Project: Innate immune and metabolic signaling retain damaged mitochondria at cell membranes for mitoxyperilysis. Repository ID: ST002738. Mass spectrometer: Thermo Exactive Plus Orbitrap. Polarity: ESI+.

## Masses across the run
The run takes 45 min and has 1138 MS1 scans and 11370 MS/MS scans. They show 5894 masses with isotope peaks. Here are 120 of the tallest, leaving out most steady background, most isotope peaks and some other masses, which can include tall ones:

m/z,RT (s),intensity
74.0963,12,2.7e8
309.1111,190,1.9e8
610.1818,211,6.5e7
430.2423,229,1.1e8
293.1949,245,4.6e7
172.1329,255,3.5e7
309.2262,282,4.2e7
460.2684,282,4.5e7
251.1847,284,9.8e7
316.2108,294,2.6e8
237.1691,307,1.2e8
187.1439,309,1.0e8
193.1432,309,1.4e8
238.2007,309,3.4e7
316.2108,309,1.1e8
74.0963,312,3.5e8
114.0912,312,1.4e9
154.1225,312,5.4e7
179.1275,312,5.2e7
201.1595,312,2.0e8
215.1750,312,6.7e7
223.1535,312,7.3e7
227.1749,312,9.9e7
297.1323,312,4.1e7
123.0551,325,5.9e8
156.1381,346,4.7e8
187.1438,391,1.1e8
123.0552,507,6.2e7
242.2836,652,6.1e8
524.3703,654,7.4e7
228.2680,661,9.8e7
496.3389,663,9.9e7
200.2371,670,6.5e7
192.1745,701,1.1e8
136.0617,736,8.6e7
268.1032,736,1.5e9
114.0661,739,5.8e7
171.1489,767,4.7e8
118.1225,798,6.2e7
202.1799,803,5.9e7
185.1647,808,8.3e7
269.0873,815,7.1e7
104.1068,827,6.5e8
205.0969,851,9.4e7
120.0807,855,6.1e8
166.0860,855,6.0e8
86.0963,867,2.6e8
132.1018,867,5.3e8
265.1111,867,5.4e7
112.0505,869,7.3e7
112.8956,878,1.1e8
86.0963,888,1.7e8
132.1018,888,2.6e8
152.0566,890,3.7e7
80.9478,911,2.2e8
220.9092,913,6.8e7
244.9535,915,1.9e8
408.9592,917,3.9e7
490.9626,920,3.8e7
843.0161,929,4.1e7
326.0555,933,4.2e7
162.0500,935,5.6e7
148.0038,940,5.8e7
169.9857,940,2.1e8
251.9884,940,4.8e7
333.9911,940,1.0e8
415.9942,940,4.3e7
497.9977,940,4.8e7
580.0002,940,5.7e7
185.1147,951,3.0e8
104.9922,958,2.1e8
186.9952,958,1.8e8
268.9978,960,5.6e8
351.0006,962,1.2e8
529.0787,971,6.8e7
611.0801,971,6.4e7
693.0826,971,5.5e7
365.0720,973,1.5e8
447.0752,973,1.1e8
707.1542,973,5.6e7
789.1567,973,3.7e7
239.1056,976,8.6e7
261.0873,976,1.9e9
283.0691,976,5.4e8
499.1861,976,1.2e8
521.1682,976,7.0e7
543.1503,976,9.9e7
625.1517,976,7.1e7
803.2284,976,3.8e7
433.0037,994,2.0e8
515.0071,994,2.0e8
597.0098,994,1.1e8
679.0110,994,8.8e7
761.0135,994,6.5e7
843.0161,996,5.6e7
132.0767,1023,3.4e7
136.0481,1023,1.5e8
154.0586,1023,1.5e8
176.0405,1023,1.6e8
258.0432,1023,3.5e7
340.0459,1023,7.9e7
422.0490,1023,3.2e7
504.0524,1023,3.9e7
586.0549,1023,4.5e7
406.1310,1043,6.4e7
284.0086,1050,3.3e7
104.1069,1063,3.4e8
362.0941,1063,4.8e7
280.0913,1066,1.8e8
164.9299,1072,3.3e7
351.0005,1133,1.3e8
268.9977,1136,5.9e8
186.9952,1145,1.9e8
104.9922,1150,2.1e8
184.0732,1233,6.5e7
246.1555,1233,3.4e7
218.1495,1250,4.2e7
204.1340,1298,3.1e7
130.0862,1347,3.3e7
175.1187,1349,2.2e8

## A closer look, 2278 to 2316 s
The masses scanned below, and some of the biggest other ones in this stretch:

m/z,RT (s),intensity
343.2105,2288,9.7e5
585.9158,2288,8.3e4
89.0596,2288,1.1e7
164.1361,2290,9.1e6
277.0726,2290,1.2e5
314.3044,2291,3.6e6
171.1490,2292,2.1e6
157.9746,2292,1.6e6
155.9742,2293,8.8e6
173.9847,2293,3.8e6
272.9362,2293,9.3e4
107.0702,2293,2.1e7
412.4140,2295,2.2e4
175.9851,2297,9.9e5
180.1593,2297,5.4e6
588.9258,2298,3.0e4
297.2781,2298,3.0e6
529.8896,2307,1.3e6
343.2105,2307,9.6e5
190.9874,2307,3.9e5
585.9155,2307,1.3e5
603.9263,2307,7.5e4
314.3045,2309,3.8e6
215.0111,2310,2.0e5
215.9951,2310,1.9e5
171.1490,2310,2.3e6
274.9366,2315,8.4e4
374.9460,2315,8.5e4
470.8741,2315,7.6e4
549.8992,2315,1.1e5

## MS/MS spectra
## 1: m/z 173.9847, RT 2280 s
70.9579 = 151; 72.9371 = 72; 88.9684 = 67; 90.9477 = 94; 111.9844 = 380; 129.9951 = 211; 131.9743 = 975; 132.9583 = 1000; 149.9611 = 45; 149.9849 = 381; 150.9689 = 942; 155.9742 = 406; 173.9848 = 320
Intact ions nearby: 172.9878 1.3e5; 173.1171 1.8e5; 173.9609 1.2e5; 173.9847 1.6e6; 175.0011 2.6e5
Likely inorganic or metal-containing ion. Confidence 0.80.

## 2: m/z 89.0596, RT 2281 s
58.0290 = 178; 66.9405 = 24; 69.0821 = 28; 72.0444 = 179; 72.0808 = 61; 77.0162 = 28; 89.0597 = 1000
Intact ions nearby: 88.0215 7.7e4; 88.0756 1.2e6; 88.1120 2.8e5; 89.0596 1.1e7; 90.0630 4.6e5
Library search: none. No formula scored well. By mass alone: 58.0290 C2H4NO+.

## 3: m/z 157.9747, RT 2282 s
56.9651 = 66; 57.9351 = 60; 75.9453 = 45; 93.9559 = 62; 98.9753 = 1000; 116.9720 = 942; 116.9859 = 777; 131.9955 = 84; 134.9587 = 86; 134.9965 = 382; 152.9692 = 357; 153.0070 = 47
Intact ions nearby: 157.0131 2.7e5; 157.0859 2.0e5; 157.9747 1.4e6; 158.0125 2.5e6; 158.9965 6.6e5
Likely inorganic or metal-containing ion. Confidence 0.80. The spectrum may be mixed.

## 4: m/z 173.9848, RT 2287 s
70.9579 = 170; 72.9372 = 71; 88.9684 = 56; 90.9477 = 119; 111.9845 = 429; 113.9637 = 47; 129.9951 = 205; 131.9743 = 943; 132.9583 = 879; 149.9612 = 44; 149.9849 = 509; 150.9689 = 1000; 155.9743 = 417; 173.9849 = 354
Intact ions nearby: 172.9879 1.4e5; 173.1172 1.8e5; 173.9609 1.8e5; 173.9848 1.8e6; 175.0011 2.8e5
Likely inorganic or metal-containing ion. Confidence 0.80.

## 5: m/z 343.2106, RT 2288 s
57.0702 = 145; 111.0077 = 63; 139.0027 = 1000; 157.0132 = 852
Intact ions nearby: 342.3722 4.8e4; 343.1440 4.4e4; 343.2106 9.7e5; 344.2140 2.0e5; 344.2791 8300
Fragments: 157.0132 C6H5O5+, 111.0077 C5H3O3+, 57.0702 C4H9+. Tentatively tributyl (Z)-prop-1-ene-1,2,3-tricarboxylate, CCCCOC(=O)C=C(CC(=O)OCCCC)C(=O)OCCCC or a related isomer (C18H30O6, [M+H]+). Confidence 0.53. Class: Carboxylic acids and derivatives.

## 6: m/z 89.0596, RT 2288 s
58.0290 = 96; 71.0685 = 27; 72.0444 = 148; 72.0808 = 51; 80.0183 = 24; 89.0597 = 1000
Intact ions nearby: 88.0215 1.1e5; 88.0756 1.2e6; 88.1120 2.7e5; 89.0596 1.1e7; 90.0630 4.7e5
Ion formula probably C4H9O2+. Another ion of the same compound would help confirm this.

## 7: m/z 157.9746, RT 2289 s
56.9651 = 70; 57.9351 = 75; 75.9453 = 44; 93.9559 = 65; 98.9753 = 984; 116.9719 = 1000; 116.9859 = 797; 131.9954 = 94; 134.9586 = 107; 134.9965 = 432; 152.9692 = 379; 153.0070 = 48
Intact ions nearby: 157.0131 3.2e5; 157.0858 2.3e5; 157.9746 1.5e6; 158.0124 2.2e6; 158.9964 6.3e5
Likely inorganic or metal-containing ion. Confidence 0.80. The spectrum may be mixed.

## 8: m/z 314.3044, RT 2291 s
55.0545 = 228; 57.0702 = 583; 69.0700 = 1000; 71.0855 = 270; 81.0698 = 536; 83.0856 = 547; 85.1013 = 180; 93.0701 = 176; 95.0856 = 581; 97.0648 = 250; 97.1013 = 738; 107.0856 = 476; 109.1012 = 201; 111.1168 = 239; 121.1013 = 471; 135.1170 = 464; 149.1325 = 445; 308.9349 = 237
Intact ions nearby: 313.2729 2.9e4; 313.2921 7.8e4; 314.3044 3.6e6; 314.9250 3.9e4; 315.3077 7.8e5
Assigned product ions: 97.1013 C7H13+, 95.0856 C7H11+, 83.0856 C6H11+, 81.0698 C6H9+, 69.0700 C5H9+, 57.0702 C4H9+. C19H40NO2+; most likely C19H36O2 as [M+NH4]+. No structure assigned. Confidence 0.71. Class: Fatty Acyls.

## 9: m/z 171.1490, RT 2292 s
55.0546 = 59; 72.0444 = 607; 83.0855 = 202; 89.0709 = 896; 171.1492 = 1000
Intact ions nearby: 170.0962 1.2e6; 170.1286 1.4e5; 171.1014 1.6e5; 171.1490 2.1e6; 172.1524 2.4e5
Tentatively 3-Cyclohexyl-1,1-dimethylurea, CN(C)C(=O)NC1CCCCC1 or a related isomer (C9H18N2O, [M+H]+). Confidence 0.57.
Chance of each structure for C9H18N2O [M+H]+:
3-Cyclohexyl-1,1-dimethylurea, CN(C)C(=O)NC1CCCCC1: 33%
not listed: 67%

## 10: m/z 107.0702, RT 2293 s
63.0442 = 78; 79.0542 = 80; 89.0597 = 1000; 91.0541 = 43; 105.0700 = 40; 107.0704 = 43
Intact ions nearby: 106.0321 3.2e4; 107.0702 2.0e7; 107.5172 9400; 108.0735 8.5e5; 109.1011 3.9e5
Peaks explained: 89.0597 C4H9O2+, 63.0442 C2H7O2+. [M+H]+ of C4H10O3, probably Diethylene glycol, OCCOCCO. Confidence 0.71. Class: Organooxygen compounds.
Chance of each structure for C4H10O3 [M+H]+:
Diethylene glycol, OCCOCCO: 71%
not listed: 29%

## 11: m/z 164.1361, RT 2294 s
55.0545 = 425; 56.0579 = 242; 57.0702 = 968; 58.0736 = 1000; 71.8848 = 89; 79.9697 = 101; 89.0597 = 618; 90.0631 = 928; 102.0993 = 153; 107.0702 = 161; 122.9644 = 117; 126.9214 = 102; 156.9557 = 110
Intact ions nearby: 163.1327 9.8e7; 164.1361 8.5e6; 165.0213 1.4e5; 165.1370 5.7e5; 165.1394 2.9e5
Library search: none. No formula scored well.

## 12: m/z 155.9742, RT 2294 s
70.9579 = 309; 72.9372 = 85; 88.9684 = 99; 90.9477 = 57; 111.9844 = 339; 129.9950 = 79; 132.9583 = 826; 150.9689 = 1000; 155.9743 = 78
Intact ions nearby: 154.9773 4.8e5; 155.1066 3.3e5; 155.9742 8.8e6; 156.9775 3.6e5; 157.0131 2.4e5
Likely inorganic or metal-containing ion. Confidence 0.80.

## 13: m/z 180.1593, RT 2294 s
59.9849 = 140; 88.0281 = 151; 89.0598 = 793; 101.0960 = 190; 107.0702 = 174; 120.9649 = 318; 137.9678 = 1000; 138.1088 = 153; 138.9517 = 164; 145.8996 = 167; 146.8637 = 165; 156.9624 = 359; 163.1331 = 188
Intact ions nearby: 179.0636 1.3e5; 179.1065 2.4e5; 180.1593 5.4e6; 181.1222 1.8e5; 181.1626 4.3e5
Likely inorganic or metal-containing ion. This scan alone may not settle the call. Confidence 0.78.

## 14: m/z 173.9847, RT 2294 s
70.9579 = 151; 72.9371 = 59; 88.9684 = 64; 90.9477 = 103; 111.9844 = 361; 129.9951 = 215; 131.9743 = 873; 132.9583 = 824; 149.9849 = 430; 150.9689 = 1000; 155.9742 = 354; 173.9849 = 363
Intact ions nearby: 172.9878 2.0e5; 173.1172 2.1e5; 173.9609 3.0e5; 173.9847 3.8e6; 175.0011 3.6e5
Likely inorganic or metal-containing ion. Confidence 0.80.

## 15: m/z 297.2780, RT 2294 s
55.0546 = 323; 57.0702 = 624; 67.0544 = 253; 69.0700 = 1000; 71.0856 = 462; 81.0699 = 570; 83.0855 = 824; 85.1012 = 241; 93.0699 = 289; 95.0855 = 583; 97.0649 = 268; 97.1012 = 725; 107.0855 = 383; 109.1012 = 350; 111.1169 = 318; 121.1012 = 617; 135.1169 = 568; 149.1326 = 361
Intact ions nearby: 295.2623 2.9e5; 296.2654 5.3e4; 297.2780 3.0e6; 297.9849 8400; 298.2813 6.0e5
Assigned ions: 121.1012 C9H13+, 97.1012 C7H13+, 95.0855 C7H11+, 83.0855 C6H11+, 69.0700 C5H9+, 57.0702 C4H9+. A weak lead: FA 18:1 methyl ester, C19H36O2, [M+H]+. Confidence 0.65.

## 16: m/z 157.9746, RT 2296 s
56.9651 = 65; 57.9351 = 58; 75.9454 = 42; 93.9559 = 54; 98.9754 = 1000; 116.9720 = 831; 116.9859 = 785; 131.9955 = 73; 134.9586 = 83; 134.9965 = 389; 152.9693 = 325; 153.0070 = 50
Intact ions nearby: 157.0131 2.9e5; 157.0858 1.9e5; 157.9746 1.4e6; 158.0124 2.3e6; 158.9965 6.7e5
Likely inorganic or metal-containing ion. Confidence 0.80. The spectrum may be mixed.

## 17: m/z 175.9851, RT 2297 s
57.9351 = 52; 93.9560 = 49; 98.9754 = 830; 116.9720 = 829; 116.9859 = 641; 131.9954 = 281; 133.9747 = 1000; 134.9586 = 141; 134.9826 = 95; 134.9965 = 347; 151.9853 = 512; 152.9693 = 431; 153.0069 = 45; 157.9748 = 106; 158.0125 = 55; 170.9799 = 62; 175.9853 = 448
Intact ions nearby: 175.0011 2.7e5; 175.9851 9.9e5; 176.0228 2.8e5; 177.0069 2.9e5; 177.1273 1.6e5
Likely inorganic or metal-containing ion. Confidence 0.80.

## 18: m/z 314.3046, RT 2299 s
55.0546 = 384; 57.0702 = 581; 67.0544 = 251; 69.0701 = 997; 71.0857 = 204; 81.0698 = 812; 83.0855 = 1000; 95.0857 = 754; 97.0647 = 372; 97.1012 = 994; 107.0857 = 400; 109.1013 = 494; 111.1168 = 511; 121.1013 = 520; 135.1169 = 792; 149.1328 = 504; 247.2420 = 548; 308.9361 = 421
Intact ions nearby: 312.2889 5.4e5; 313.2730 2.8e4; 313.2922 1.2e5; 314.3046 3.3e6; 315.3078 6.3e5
Fragment formulas: 97.1012 C7H13+, 83.0855 C6H11+, 69.0701 C5H9+. C19H40NO2+; most likely C19H36O2 as [M+NH4]+. No structure assigned. Confidence 0.71. Class: Fatty Acyls.

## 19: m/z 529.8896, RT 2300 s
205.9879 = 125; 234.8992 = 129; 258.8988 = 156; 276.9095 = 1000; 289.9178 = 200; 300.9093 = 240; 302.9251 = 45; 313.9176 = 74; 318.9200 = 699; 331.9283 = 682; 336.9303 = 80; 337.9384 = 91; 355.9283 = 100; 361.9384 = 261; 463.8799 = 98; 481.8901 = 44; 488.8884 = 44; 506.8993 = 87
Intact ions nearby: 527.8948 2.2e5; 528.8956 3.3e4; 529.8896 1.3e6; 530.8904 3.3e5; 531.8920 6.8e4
Likely inorganic or metal-containing ion. Confidence 0.80.

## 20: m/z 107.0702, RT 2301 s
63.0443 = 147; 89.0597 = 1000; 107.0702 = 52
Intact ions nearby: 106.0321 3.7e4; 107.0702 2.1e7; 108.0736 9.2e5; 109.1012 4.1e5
Fragments: 89.0597 C4H9O2+, 63.0443 C2H7O2+. [M+H]+ of C4H10O3, probably Diethylene glycol, OCCOCCO. Confidence 0.71. Class: Organooxygen compounds.
Chance of each structure for C4H10O3 [M+H]+:
Diethylene glycol, OCCOCCO: 71%
not listed: 29%

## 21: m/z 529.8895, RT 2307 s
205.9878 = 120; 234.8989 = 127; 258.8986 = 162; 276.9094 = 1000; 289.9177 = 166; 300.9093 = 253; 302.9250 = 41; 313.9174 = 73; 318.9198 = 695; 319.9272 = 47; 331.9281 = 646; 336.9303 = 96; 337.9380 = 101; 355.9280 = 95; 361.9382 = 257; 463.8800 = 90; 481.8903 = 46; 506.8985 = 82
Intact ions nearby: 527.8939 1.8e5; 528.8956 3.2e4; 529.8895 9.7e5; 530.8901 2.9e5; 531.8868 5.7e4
Likely inorganic or metal-containing ion. Confidence 0.80.

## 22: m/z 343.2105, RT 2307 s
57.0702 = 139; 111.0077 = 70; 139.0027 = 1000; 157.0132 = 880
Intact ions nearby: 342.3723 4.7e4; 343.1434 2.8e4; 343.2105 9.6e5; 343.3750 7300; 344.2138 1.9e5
Assigned ions: 157.0132 C6H5O5+, 57.0702 C4H9+. Tentatively tributyl (Z)-prop-1-ene-1,2,3-tricarboxylate, CCCCOC(=O)C=C(CC(=O)OCCCC)C(=O)OCCCC or a related isomer (C18H30O6, [M+H]+). Confidence 0.53. Class: Carboxylic acids and derivatives.

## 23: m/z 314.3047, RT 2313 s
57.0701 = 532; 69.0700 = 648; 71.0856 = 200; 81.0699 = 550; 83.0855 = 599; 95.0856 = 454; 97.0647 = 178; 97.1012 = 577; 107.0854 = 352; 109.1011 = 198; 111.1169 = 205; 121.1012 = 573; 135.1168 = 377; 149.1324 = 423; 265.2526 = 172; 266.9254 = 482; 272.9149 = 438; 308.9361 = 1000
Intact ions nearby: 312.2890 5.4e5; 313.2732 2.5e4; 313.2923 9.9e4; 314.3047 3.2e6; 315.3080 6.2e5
Peaks explained: 97.1012 C7H13+, 83.0855 C6H11+, 69.0700 C5H9+. Ion formula C19H40NO2+; adduct and structure open. Confidence 1.00. Class: Fatty Acyls.

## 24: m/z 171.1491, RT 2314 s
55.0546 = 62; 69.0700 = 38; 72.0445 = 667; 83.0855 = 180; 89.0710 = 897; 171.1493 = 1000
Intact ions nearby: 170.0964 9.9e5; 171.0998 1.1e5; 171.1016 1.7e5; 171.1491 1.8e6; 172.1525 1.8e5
Fragment formulas: 89.0710 C3H9N2O+, 83.0855 C6H11+, 72.0445 C3H6NO+. C9H19N2O+; most likely C9H18N2O as [M+H]+. No structure assigned. Confidence 0.89.
Chance of each structure for C9H18N2O [M+H]+:
3-Cyclohexyl-1,1-dimethylurea, CN(C)C(=O)NC1CCCCC1: 28%
not listed: 72%

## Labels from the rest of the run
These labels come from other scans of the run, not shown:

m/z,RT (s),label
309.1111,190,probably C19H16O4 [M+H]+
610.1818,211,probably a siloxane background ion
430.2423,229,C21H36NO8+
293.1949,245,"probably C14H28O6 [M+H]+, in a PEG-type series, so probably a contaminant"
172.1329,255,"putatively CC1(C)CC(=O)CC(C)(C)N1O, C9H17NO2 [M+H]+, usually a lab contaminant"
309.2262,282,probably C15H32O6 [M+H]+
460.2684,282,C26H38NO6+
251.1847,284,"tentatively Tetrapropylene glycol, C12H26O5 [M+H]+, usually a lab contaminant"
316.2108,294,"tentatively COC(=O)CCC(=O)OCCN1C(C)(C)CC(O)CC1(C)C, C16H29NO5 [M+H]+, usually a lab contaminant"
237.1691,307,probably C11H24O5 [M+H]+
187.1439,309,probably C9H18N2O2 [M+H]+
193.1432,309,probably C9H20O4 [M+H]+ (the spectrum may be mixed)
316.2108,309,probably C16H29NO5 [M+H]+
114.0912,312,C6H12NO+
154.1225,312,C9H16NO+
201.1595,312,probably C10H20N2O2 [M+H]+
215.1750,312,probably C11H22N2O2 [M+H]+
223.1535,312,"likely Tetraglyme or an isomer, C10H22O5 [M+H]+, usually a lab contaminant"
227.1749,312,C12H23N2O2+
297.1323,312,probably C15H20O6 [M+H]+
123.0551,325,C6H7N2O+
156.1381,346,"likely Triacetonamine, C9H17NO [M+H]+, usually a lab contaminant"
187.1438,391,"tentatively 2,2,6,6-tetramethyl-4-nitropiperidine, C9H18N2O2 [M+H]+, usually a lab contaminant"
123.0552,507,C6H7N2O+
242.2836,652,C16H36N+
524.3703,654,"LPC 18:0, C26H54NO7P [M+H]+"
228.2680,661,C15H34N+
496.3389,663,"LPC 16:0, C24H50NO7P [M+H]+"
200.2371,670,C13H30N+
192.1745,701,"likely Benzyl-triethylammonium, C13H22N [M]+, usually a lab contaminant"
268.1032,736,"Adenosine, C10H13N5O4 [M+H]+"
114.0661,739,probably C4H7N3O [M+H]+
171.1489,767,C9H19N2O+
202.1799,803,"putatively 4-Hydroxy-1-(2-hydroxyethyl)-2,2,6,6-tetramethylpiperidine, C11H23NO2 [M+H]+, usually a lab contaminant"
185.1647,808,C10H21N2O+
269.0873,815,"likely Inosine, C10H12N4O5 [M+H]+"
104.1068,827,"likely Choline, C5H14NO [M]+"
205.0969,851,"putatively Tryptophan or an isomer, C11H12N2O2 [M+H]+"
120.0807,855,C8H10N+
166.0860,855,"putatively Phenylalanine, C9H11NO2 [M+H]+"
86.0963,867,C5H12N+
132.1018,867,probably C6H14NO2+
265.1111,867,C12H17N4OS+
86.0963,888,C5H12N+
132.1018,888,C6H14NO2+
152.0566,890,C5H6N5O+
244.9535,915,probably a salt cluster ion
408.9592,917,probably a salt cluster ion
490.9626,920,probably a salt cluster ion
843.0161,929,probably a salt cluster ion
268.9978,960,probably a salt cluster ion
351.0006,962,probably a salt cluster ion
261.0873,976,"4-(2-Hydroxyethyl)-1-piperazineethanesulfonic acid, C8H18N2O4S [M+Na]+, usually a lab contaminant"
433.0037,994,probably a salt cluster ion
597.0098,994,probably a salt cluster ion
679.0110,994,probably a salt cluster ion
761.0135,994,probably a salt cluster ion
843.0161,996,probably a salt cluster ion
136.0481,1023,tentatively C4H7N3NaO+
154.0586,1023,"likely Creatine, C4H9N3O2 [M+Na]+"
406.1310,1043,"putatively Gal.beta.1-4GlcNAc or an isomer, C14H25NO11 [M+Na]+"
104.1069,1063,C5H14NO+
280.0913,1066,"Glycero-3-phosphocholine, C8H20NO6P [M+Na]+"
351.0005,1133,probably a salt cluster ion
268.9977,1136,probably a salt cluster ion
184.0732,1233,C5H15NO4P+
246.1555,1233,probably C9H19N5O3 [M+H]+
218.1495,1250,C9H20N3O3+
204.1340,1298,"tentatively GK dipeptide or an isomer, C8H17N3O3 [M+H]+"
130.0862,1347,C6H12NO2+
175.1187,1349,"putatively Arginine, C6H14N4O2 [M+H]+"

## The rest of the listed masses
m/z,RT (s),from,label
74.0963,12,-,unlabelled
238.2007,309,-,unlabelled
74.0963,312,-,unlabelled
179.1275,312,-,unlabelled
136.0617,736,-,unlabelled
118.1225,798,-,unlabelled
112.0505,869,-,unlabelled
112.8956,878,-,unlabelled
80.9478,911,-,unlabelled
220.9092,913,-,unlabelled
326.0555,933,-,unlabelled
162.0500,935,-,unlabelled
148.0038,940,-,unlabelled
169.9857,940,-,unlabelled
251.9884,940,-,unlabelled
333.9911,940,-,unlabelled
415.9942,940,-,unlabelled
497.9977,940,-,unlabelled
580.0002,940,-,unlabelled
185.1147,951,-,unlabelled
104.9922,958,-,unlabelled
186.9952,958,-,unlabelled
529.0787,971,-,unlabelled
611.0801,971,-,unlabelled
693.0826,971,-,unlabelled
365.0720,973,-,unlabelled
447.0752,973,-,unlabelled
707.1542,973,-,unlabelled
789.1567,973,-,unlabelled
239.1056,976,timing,"probably [M+H]+ of the molecule that gives 261.0873 (C8H18N2O4S), usually a lab contaminant"
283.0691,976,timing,"probably [M+2Na-H]+ of the molecule that gives 261.0873 (C8H18N2O4S), usually a lab contaminant"
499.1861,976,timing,"probably [2M+Na]+ of the molecule that gives 261.0873 (C8H18N2O4S), usually a lab contaminant"
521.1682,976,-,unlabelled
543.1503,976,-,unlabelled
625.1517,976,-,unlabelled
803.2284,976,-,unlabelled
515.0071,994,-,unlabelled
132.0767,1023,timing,probably [M+H]+ of the molecule that gives 154.0586 (likely Creatine)
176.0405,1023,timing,probably [M+2Na-H]+ of the molecule that gives 154.0586 (likely Creatine)
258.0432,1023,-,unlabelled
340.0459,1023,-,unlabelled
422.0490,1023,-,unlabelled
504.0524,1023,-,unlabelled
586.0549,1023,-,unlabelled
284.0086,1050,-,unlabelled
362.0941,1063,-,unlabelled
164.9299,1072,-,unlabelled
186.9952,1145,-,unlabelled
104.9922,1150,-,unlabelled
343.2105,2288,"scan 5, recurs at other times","tentatively tributyl (Z)-prop-1-ene-1,2,3-tricarboxylate or an isomer, C18H30O6 [M+H]+, usually a lab contaminant (perhaps background, or a peak's tail)"
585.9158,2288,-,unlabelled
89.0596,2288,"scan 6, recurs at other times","tentatively C4H9O2+ (perhaps background, or a peak's tail)"
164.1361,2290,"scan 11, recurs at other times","unlabelled (perhaps background, or a peak's tail)"
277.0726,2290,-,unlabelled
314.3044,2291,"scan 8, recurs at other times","probably C19H36O2 [M+NH4]+ (perhaps background, or a peak's tail)"
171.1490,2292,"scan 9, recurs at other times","tentatively 3-Cyclohexyl-1,1-dimethylurea or an isomer, C9H18N2O [M+H]+ (perhaps background, or a peak's tail)"
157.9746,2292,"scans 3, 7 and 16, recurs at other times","probably an inorganic or metal-containing ion (perhaps background, or a peak's tail)"
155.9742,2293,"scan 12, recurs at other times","probably an inorganic or metal-containing ion (perhaps background, or a peak's tail)"
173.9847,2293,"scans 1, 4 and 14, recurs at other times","probably an inorganic or metal-containing ion (perhaps background, or a peak's tail)"
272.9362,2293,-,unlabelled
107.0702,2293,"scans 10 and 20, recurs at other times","likely Diethylene glycol, C4H10O3 [M+H]+, usually a lab contaminant (perhaps background, or a peak's tail)"
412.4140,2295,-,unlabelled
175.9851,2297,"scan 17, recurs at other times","probably an inorganic or metal-containing ion (perhaps background, or a peak's tail)"
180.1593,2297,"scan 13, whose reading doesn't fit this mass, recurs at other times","unlabelled (perhaps background, or a peak's tail)"
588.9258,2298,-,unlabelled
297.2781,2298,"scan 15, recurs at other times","tentatively FA 18:1 methyl ester, C19H36O2 [M+H]+ (perhaps background, or a peak's tail)"
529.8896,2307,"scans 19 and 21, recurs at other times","probably an inorganic or metal-containing ion (perhaps background, or a peak's tail)"
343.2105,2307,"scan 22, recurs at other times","tentatively tributyl (Z)-prop-1-ene-1,2,3-tricarboxylate or an isomer, C18H30O6 [M+H]+, usually a lab contaminant (perhaps background, or a peak's tail)"
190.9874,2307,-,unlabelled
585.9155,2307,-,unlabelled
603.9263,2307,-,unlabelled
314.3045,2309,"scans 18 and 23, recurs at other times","probably C19H36O2 [M+NH4]+ (perhaps background, or a peak's tail)"
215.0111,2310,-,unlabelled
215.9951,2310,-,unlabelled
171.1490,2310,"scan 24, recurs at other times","probably C9H18N2O [M+H]+ (perhaps background, or a peak's tail)"
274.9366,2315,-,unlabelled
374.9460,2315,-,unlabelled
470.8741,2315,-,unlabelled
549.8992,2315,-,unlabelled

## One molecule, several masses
- At 976 s, 4 masses probably come from one molecule, 4-(2-Hydroxyethyl)-1-piperazineethanesulfonic acid (C8H18N2O4S), usually a lab contaminant: 261.0873 [M+Na]+, 239.1056 [M+H]+, 283.0691 [M+2Na-H]+ and 499.1861 [2M+Na]+.
- At 1023 s, 3 masses probably come from one molecule, likely Creatine (C4H9N3O2): 154.0586 [M+Na]+, 132.0767 [M+H]+ and 176.0405 [M+2Na-H]+.